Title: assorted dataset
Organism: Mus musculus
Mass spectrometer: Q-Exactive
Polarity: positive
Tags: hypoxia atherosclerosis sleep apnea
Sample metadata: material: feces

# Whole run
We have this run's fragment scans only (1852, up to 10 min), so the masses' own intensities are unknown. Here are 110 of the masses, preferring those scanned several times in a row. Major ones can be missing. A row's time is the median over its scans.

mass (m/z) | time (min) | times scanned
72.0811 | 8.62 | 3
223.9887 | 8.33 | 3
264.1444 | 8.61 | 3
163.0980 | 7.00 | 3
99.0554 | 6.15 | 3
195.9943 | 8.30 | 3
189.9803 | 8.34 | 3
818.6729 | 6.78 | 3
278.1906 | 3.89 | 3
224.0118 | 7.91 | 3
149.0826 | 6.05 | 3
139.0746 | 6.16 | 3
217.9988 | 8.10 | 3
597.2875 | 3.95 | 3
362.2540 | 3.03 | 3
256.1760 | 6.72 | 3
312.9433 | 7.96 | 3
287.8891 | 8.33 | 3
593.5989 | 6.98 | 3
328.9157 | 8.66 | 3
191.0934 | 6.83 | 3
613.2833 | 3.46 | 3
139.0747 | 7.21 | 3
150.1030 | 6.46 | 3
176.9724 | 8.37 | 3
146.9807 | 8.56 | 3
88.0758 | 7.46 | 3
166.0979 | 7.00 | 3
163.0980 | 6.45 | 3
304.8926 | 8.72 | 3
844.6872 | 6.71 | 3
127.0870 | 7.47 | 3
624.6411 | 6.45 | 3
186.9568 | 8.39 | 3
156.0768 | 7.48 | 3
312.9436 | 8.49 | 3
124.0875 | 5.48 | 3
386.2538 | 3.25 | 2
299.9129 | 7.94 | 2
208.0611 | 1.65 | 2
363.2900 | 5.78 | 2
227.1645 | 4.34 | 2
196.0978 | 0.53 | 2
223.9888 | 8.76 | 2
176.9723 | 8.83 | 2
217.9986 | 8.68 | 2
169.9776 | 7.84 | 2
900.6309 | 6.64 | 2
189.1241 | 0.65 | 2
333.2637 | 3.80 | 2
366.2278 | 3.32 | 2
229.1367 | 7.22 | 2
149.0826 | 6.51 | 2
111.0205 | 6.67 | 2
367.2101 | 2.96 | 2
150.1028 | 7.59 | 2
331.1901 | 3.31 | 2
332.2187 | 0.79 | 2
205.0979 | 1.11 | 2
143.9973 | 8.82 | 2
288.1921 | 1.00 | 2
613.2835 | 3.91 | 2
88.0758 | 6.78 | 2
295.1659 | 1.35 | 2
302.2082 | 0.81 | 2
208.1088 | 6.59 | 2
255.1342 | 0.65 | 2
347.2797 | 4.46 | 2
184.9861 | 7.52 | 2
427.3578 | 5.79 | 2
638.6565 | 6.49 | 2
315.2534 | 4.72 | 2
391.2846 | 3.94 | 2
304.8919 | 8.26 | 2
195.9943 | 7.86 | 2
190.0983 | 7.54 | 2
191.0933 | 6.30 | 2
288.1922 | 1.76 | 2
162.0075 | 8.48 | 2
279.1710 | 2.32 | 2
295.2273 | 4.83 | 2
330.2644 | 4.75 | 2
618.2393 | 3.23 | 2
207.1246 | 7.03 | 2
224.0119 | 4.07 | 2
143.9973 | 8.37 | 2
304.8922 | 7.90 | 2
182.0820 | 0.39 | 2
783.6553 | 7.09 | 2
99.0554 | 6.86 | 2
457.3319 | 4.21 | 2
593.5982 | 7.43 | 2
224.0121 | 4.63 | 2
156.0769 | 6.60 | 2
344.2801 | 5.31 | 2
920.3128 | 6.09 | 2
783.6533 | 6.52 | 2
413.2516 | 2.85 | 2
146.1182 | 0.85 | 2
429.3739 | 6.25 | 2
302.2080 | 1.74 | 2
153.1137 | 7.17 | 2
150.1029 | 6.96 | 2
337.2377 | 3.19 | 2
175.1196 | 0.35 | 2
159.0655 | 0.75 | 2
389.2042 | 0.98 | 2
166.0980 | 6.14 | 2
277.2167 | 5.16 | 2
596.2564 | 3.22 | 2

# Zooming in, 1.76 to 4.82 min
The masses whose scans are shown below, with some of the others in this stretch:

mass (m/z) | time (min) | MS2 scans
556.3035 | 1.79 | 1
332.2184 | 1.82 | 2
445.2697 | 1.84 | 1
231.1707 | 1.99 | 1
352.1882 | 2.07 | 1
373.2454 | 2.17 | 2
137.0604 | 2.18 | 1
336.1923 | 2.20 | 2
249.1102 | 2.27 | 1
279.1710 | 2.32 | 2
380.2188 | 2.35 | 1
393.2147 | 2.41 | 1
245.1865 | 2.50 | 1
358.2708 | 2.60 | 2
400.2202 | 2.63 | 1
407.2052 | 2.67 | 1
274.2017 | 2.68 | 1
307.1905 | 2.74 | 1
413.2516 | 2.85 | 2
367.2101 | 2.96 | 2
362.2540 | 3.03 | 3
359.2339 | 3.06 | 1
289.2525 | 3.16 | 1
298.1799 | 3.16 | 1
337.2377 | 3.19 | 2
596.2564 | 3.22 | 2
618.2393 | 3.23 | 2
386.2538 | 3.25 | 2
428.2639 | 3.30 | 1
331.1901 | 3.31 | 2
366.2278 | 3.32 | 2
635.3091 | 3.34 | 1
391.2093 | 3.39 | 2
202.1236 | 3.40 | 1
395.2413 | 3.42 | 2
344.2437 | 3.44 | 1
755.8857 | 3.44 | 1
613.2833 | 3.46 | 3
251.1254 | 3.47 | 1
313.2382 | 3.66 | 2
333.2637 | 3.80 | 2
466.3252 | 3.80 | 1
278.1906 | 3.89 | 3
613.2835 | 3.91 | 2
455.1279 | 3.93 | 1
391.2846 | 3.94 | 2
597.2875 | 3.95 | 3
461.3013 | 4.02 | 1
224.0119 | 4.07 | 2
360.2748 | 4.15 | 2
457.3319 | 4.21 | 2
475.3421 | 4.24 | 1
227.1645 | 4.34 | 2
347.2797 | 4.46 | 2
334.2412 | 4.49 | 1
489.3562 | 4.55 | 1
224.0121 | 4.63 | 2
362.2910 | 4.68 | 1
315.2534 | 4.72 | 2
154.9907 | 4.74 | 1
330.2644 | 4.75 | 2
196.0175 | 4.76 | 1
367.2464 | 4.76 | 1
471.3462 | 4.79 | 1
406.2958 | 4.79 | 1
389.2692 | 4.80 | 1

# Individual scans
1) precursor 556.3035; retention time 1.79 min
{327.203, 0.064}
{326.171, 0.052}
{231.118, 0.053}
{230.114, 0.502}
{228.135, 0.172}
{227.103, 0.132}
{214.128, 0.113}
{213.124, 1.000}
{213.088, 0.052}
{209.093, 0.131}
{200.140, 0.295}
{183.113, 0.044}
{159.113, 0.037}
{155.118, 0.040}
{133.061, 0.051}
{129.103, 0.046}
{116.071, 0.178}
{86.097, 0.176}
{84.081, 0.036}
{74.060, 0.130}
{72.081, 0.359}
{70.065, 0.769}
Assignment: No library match. Formula candidates: C30H42N3O7+ 0.11. Fragments with one fitting formula: 116.071 C5H10NO2+, 86.097 C5H12N+, 74.060 C3H8NO+, 72.081 C4H10N+, 70.065 C4H8N+.

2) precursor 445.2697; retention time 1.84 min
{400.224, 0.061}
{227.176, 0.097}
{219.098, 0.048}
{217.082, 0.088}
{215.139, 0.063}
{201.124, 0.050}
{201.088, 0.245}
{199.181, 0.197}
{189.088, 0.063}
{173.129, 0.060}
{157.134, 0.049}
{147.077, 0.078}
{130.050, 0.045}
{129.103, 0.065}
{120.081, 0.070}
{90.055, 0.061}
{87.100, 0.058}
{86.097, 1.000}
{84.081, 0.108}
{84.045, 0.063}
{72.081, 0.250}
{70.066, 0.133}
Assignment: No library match. Formula candidates: C25H37N2O5+ 0.59. Assuming C25H37N2O5+: peaks explained: 227.176 C12H23N2O2+, 219.098 C8H15N2O5+, 217.082 C8H13N2O5+, 215.139 C10H19N2O3+, 201.124 C9H17N2O3+, 201.088 C8H13N2O4+, 199.181 C11H23N2O+, 189.088 C7H13N2O4+, 173.129 C8H17N2O2+, 157.134 C8H17N2O+, 147.077 C5H11N2O3+, 130.050 C5H8NO3+, 129.103 C6H13N2O+, 120.081 C8H10N+, 90.055 C3H8NO2+, 86.097 C5H12N+, 84.081 C5H10N+, 84.045 C4H6NO+, 72.081 C4H10N+, 70.066 C4H8N+.

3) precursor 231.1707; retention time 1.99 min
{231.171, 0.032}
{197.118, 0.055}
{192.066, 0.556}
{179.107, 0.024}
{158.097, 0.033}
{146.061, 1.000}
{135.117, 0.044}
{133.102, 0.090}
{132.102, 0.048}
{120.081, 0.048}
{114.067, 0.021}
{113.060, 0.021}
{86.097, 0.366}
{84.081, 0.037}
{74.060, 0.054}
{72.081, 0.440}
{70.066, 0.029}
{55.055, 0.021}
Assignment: Likely formula C11H22N2O3 ([M+H]+, ion C11H23N2O3+). Some main peaks are unassigned, so the spectrum may be mixed.

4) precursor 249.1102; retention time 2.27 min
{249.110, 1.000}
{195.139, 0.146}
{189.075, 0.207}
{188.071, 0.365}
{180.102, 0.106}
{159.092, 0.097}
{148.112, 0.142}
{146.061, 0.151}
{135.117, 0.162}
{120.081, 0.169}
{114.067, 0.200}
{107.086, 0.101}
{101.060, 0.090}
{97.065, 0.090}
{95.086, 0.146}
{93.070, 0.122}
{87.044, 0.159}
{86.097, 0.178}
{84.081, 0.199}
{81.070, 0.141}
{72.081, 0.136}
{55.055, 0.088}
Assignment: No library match. No confident formula. Fragments with one fitting formula: 159.092 C10H11N2+, 135.117 C10H15+, 120.081 C8H10N+, 114.067 C4H8N3O+, 107.086 C8H11+, 101.060 C5H9O2+, 97.065 C6H9O+, 95.086 C7H11+, 93.070 C7H9+, 87.044 C4H7O2+, 86.097 C5H12N+, 84.081 C5H10N+, 81.070 C6H9+, 72.081 C4H10N+, 55.055 C4H7+.

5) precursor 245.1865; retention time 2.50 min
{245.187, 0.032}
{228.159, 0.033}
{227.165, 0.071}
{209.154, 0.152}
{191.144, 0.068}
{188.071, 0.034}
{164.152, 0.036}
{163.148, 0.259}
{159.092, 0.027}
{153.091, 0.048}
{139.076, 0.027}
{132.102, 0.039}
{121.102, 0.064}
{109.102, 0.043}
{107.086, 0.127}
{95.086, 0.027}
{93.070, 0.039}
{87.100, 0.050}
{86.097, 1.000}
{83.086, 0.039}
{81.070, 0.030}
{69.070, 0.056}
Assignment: [M+H]+ of C12H24N2O3; a weak lead is Leucylleucine, CC(C)CC(N)C(=O)NC(CC(C)C)C(=O)O or something close to it. Class: Carboxylic acids and derivatives.
Peak formulas, by exact mass: m/z 69.070 C5H9+; m/z 86.097 C5H12N+; m/z 107.086 C8H11+; m/z 109.102 C8H13+; m/z 121.102 C9H13+; m/z 153.091 C9H13O2+; m/z 245.187 precursor
Candidates for C12H24N2O3 [M+H]+, with the chance of each: 7% Leucylleucine, CC(C)CC(N)C(=O)NC(CC(C)C)C(=O)O; 5% H-Leu-Ile-OH, CCC(C)C(NC(=O)C(N)CC(C)C)C(=O)O; 4% Isoleucylisoleucine, CCC(C)C(N)C(=O)NC(C(=O)O)C(C)CC; 84% other

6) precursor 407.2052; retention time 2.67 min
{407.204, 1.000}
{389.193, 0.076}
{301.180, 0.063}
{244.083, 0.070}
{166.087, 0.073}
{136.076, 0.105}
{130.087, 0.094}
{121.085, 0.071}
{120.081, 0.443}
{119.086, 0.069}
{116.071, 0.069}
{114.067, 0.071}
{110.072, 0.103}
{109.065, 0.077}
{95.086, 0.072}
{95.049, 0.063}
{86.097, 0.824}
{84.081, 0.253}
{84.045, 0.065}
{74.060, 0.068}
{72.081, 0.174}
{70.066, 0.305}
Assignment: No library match. Formula candidates: C18H27N6O5+ 0.14. Fragments with one fitting formula: 136.076 C8H10NO+, 130.087 C6H12NO2+, 120.081 C8H10N+, 119.086 C9H11+, 116.071 C5H10NO2+, 114.067 C4H8N3O+, 110.072 C5H8N3+, 109.065 C7H9O+, 95.086 C7H11+, 95.049 C6H7O+, 86.097 C5H12N+, 84.081 C5H10N+, 84.045 C4H6NO+, 74.060 C3H8NO+, 72.081 C4H10N+, 70.066 C4H8N+.

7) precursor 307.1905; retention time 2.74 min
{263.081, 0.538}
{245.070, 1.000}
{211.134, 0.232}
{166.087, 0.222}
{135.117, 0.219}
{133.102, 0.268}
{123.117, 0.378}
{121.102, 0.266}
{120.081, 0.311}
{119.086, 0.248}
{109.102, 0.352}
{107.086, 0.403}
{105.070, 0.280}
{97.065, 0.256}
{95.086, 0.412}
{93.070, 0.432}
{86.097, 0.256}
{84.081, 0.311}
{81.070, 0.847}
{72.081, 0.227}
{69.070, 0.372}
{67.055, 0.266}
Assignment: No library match. No confident formula. Fragments with one fitting formula: 135.117 C10H15+, 133.102 C10H13+, 123.117 C9H15+, 121.102 C9H13+, 120.081 C8H10N+, 119.086 C9H11+, 109.102 C8H13+, 107.086 C8H11+, 105.070 C8H9+, 97.065 C6H9O+, 95.086 C7H11+, 93.070 C7H9+, 86.097 C5H12N+, 84.081 C5H10N+, 81.070 C6H9+, 72.081 C4H10N+, 69.070 C5H9+, 67.055 C5H7+.

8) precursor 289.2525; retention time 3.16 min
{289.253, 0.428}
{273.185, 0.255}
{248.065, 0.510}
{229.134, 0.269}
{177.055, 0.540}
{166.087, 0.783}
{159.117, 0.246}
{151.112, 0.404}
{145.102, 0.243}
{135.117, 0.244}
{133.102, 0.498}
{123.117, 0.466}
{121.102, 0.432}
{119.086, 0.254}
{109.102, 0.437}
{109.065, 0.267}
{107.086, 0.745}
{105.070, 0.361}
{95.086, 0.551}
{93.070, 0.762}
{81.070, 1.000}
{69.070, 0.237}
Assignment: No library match. No confident formula. Fragments with one fitting formula: 159.117 C12H15+, 151.112 C10H15O+, 145.102 C11H13+, 135.117 C10H15+, 133.102 C10H13+, 123.117 C9H15+, 121.102 C9H13+, 119.086 C9H11+, 109.102 C8H13+, 109.065 C7H9O+, 107.086 C8H11+, 105.070 C8H9+, 95.086 C7H11+, 93.070 C7H9+, 81.070 C6H9+, 69.070 C5H9+.

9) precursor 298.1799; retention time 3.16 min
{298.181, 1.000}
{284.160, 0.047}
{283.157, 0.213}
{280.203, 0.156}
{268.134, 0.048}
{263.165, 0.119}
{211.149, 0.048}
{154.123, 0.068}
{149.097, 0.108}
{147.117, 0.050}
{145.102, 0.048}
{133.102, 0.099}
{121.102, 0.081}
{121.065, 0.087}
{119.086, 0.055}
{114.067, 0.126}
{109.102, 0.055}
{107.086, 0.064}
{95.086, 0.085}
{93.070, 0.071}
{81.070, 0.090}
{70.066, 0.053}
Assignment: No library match. No confident formula. Fragments with one fitting formula: 154.123 C9H16NO+, 149.097 C10H13O+, 147.117 C11H15+, 145.102 C11H13+, 133.102 C10H13+, 121.102 C9H13+, 121.065 C8H9O+, 119.086 C9H11+, 109.102 C8H13+, 107.086 C8H11+, 95.086 C7H11+, 93.070 C7H9+, 81.070 C6H9+, 70.066 C4H8N+.

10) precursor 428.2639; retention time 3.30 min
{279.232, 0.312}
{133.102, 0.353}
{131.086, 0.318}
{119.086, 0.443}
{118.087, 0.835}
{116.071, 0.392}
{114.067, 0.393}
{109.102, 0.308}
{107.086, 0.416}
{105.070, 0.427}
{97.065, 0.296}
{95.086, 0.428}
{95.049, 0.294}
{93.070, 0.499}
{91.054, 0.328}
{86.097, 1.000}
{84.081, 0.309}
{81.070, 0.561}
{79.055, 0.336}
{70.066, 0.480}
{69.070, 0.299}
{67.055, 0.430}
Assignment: Composition C22H38NO7+; not identified further. A better scan would help confirm this.
Peak formulas, by exact mass: m/z 67.055 C5H7+; m/z 69.070 C5H9+; m/z 79.055 C6H7+; m/z 81.070 C6H9+; m/z 91.054 C7H7+; m/z 93.070 C7H9+; m/z 95.049 C6H7O+; m/z 95.086 C7H11+; m/z 97.065 C6H9O+; m/z 105.070 C8H9+; m/z 107.086 C8H11+; m/z 109.102 C8H13+; m/z 119.086 C9H11+; m/z 131.086 C10H11+; m/z 133.102 C10H13+; m/z 279.232 C18H31O2+

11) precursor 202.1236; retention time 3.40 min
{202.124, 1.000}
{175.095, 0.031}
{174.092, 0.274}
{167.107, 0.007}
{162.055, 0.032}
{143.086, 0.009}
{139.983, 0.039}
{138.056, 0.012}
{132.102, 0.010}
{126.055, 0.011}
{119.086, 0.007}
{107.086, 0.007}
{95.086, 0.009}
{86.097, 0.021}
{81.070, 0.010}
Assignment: Likely formula C13H15NO ([M+H]+, ion C13H16NO+).
Peak formulas, by exact mass: m/z 86.097 C5H12N+; m/z 174.092 C11H12NO+; m/z 202.124 precursor

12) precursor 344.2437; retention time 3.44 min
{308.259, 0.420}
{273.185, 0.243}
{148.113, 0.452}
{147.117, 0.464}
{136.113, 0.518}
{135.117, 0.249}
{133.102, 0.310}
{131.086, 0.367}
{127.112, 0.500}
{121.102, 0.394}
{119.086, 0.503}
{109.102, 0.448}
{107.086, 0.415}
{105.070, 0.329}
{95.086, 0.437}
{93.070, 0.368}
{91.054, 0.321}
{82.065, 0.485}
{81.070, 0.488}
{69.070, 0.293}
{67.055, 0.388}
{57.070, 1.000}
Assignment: Best ion formula, uncertain: C18H34NO5+.
Peak formulas, by exact mass: m/z 57.070 C4H9+; m/z 67.055 C5H7+; m/z 69.070 C5H9+; m/z 81.070 C6H9+; m/z 82.065 C5H8N+; m/z 91.054 C7H7+; m/z 93.070 C7H9+; m/z 95.086 C7H11+; m/z 105.070 C8H9+; m/z 107.086 C8H11+; m/z 109.102 C8H13+; m/z 119.086 C9H11+; m/z 121.102 C9H13+; m/z 127.112 C8H15O+; m/z 131.086 C10H11+; m/z 133.102 C10H13+; m/z 135.117 C10H15+; m/z 136.113 C9H14N+; m/z 147.117 C11H15+; m/z 148.113 C10H14N+; m/z 273.185 C18H25O2+

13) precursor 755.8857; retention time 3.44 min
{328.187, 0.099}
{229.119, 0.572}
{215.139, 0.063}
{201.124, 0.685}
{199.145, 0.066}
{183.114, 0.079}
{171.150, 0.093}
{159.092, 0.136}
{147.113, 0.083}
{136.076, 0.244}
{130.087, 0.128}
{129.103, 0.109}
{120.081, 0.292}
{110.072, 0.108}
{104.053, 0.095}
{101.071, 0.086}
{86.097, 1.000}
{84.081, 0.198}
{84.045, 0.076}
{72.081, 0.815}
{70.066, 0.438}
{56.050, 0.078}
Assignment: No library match. No confident formula. Fragments with one fitting formula: 171.150 C9H19N2O+, 159.092 C10H11N2+, 147.113 C6H15N2O2+, 136.076 C8H10NO+, 130.087 C6H12NO2+, 129.103 C6H13N2O+, 120.081 C8H10N+, 110.072 C5H8N3+, 101.071 C4H9N2O+, 86.097 C5H12N+, 84.081 C5H10N+, 84.045 C4H6NO+, 72.081 C4H10N+, 70.066 C4H8N+, 56.050 C3H6N+.

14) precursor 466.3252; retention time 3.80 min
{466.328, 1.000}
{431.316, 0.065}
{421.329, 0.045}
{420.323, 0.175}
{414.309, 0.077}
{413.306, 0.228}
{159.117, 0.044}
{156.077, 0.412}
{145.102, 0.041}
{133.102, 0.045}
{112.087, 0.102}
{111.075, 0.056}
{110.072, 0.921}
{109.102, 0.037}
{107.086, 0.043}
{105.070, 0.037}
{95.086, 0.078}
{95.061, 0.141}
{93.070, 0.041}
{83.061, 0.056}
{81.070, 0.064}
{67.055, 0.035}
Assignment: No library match. No confident formula. Fragments with one fitting formula: 156.077 C6H10N3O2+, 112.087 C5H10N3+, 110.072 C5H8N3+, 95.086 C7H11+, 95.061 C5H7N2+, 83.061 C4H7N2+, 81.070 C6H9+.

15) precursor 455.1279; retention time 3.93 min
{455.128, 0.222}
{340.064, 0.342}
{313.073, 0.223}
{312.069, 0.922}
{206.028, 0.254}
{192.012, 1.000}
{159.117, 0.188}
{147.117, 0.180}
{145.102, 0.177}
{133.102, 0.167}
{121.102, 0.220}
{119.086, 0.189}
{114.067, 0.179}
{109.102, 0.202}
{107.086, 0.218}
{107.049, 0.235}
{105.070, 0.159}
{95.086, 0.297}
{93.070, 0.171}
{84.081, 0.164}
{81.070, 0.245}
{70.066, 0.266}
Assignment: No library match. Formula candidates: C23H23N2O6S+ 0.68. If right, neutral C23H22N2O6S, [M+H]+. Assuming C23H23N2O6S+: fragment formulas: 340.064 C18H14NO4S+, 312.069 C17H14NO3S+, 206.028 C10H8NO2S+, 192.012 C9H6NO2S+, 159.117 C12H15+, 147.117 C11H15+, 145.102 C11H13+, 133.102 C10H13+, 121.102 C9H13+, 119.086 C9H11+, 109.102 C8H13+, 107.086 C8H11+, 107.049 C7H7O+, 105.070 C8H9+, 95.086 C7H11+, 93.070 C7H9+, 84.081 C5H10N+, 81.070 C6H9+, 70.066 C4H8N+.

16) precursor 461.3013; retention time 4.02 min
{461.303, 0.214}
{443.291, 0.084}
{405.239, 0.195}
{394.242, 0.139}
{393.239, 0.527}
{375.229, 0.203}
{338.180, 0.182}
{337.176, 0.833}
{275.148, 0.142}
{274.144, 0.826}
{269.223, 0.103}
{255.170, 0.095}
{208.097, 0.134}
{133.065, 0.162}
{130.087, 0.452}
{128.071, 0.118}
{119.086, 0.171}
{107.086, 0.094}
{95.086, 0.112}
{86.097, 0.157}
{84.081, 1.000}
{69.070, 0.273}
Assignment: Likely formula C26H40N2O5 ([M+H]+, ion C26H41N2O5+).
Peak formulas, by exact mass: m/z 69.070 C5H9+; m/z 84.081 C5H10N+; m/z 86.097 C5H12N+; m/z 95.086 C7H11+; m/z 107.086 C8H11+; m/z 119.086 C9H11+; m/z 128.071 C6H10NO2+; m/z 130.087 C6H12NO2+; m/z 133.065 C9H9O+; m/z 208.097 C11H14NO3+; m/z 255.170 C13H23N2O3+; m/z 269.223 C15H29N2O2+; m/z 274.144 C16H20NO3+; m/z 337.176 C17H25N2O5+; m/z 375.229 C21H31N2O4+; m/z 393.239 C21H33N2O5+; m/z 405.239 C22H33N2O5+; m/z 443.291 C26H39N2O4+; m/z 461.303 precursor

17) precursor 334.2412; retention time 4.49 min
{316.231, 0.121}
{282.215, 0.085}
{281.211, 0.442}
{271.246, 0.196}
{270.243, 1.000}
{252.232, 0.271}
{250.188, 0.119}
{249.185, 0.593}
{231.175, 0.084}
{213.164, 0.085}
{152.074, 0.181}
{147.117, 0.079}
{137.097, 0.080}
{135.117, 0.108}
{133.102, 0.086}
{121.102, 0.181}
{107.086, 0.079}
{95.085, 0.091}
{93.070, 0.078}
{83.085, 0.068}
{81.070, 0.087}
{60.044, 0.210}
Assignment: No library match. Formula candidates: C17H36NO3S+ 0.29. Losses from the precursor: H2O to 316.231. Fragments with one fitting formula: 133.102 C10H13+, 121.102 C9H13+, 107.086 C8H11+, 83.085 C6H11+, 81.070 C6H9+, 60.044 C2H6NO+.

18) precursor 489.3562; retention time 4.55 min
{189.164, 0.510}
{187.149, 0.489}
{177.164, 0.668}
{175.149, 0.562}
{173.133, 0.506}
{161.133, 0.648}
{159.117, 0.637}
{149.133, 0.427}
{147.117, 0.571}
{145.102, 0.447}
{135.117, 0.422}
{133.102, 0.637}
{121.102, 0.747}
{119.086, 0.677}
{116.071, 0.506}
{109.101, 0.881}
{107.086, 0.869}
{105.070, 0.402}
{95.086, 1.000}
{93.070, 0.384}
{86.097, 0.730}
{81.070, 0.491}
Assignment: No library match. No confident formula. Fragments with one fitting formula: 173.133 C13H17+, 161.133 C12H17+, 159.117 C12H15+, 149.133 C11H17+, 147.117 C11H15+, 145.102 C11H13+, 135.117 C10H15+, 133.102 C10H13+, 121.102 C9H13+, 119.086 C9H11+, 116.071 C5H10NO2+, 109.101 C8H13+, 107.086 C8H11+, 105.070 C8H9+, 95.086 C7H11+, 93.070 C7H9+, 86.097 C5H12N+, 81.070 C6H9+.

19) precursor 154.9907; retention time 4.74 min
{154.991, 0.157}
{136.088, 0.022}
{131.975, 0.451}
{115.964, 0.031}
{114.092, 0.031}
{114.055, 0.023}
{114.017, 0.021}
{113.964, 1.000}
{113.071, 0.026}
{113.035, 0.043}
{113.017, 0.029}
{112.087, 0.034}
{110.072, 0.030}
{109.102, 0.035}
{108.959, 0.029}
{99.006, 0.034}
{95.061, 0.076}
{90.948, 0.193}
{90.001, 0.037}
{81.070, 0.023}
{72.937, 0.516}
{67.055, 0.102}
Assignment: Likely inorganic or metal-containing ion.

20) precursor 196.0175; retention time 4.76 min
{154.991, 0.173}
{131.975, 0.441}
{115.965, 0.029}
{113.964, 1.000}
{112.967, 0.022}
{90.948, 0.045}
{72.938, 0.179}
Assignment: Likely inorganic or metal-containing ion.

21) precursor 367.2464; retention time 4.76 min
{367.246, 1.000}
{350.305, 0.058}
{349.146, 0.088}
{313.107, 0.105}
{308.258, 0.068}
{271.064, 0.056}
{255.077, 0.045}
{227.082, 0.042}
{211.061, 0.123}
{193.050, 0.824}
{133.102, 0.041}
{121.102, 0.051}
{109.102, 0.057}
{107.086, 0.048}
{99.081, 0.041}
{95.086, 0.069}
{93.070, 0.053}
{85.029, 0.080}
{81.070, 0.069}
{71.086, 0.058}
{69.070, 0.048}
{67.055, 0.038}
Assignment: Best ion formula, uncertain: C19H36NaO5+. A better scan would help confirm this.

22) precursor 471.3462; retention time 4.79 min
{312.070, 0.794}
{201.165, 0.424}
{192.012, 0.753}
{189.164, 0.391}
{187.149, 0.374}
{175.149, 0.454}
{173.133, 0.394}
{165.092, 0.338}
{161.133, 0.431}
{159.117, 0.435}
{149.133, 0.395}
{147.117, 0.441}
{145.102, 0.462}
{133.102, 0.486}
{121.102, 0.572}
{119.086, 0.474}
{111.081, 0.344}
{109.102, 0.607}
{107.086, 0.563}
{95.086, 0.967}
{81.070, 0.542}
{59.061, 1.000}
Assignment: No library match. No confident formula. Fragments with one fitting formula: 173.133 C13H17+, 161.133 C12H17+, 159.117 C12H15+, 149.133 C11H17+, 147.117 C11H15+, 145.102 C11H13+, 133.102 C10H13+, 121.102 C9H13+, 119.086 C9H11+, 111.081 C7H11O+, 109.102 C8H13+, 107.086 C8H11+, 95.086 C7H11+, 81.070 C6H9+, 59.061 C2H7N2+.

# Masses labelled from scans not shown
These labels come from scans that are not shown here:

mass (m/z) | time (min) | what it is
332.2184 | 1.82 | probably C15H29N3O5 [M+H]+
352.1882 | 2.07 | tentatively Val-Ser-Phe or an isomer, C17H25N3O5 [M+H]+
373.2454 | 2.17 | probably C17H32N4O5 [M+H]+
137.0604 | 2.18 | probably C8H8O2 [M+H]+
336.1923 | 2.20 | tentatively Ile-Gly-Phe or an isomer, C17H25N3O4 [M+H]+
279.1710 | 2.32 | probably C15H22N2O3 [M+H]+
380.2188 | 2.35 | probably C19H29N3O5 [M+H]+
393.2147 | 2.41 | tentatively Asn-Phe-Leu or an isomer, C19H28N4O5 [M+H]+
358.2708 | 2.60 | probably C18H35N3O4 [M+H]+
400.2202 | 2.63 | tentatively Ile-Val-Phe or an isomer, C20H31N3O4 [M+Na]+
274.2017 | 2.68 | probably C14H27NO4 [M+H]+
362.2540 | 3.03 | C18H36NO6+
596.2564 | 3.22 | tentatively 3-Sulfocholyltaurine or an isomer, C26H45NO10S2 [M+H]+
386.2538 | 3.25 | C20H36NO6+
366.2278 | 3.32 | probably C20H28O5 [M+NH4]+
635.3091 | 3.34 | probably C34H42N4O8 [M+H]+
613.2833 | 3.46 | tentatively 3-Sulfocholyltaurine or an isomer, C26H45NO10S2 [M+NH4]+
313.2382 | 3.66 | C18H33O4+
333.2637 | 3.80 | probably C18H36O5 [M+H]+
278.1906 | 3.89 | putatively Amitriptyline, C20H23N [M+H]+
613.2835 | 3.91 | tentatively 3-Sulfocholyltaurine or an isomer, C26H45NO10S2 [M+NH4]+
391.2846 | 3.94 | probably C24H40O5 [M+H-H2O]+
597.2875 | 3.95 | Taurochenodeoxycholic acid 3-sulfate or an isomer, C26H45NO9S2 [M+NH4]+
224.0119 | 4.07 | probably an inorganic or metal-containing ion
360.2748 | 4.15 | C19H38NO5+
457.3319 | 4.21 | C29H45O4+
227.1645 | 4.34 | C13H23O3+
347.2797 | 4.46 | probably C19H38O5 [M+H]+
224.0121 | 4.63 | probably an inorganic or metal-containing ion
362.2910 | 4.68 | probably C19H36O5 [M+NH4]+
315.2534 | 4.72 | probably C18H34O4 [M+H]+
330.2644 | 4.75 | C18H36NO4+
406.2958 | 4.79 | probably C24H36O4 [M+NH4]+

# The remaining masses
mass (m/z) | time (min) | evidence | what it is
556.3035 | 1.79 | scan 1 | unknown
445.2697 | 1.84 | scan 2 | unknown
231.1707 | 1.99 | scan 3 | probably C11H22N2O3 [M+H]+ (the spectrum may be mixed)
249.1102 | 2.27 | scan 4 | unknown
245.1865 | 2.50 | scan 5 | tentatively Leucylleucine or an isomer, C12H24N2O3 [M+H]+
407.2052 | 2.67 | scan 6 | unknown
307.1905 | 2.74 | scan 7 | unknown
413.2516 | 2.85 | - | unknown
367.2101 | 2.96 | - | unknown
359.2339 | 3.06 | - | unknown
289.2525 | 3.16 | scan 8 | unknown
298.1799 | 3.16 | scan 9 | unknown
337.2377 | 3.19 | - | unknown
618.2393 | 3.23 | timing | probably [M+Na]+ of the molecule that gives 596.2564 (tentatively 3-Sulfocholyltaurine or an isomer)
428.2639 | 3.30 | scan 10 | probably C22H38NO7+
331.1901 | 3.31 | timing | probably [M+H-H2O]+ of the molecule that gives 366.2278 (C20H28O5)
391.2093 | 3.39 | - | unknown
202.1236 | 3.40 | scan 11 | probably C13H15NO [M+H]+
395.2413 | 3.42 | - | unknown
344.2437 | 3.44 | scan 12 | tentatively C18H34NO5+
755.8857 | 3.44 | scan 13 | unknown
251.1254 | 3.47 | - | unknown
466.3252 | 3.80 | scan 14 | unknown
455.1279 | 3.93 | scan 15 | unknown
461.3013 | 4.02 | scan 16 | probably C26H40N2O5 [M+H]+
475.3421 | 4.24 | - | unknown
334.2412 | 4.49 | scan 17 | unknown
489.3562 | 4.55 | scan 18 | unknown
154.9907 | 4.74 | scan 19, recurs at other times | probably an inorganic or metal-containing ion (perhaps background, or a peak's tail)
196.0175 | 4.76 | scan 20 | probably an inorganic or metal-containing ion
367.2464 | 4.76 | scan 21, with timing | probably [M+Na]+ of the molecule that gives 362.2910 (C19H36O5)
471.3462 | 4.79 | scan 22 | unknown
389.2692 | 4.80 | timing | probably [M+H]+ of the molecule that gives 406.2958 (C24H36O4)

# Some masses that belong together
- At 3.22 min, 2 masses probably come from one molecule, tentatively 3-Sulfocholyltaurine or an isomer (C26H45NO10S2): 596.2564 [M+H]+ and 618.2393 [M+Na]+.
- At 3.32 min, 2 masses probably come from one molecule, C20H28O5: 366.2278 [M+NH4]+ and 331.1901 [M+H-H2O]+.
- At 4.68 min, 2 masses probably come from one molecule, C19H36O5: 362.2910 [M+NH4]+ and 367.2464 [M+Na]+.
- At 4.79 min, 2 masses probably come from one molecule, C24H36O4: 406.2958 [M+NH4]+ and 389.2692 [M+H]+.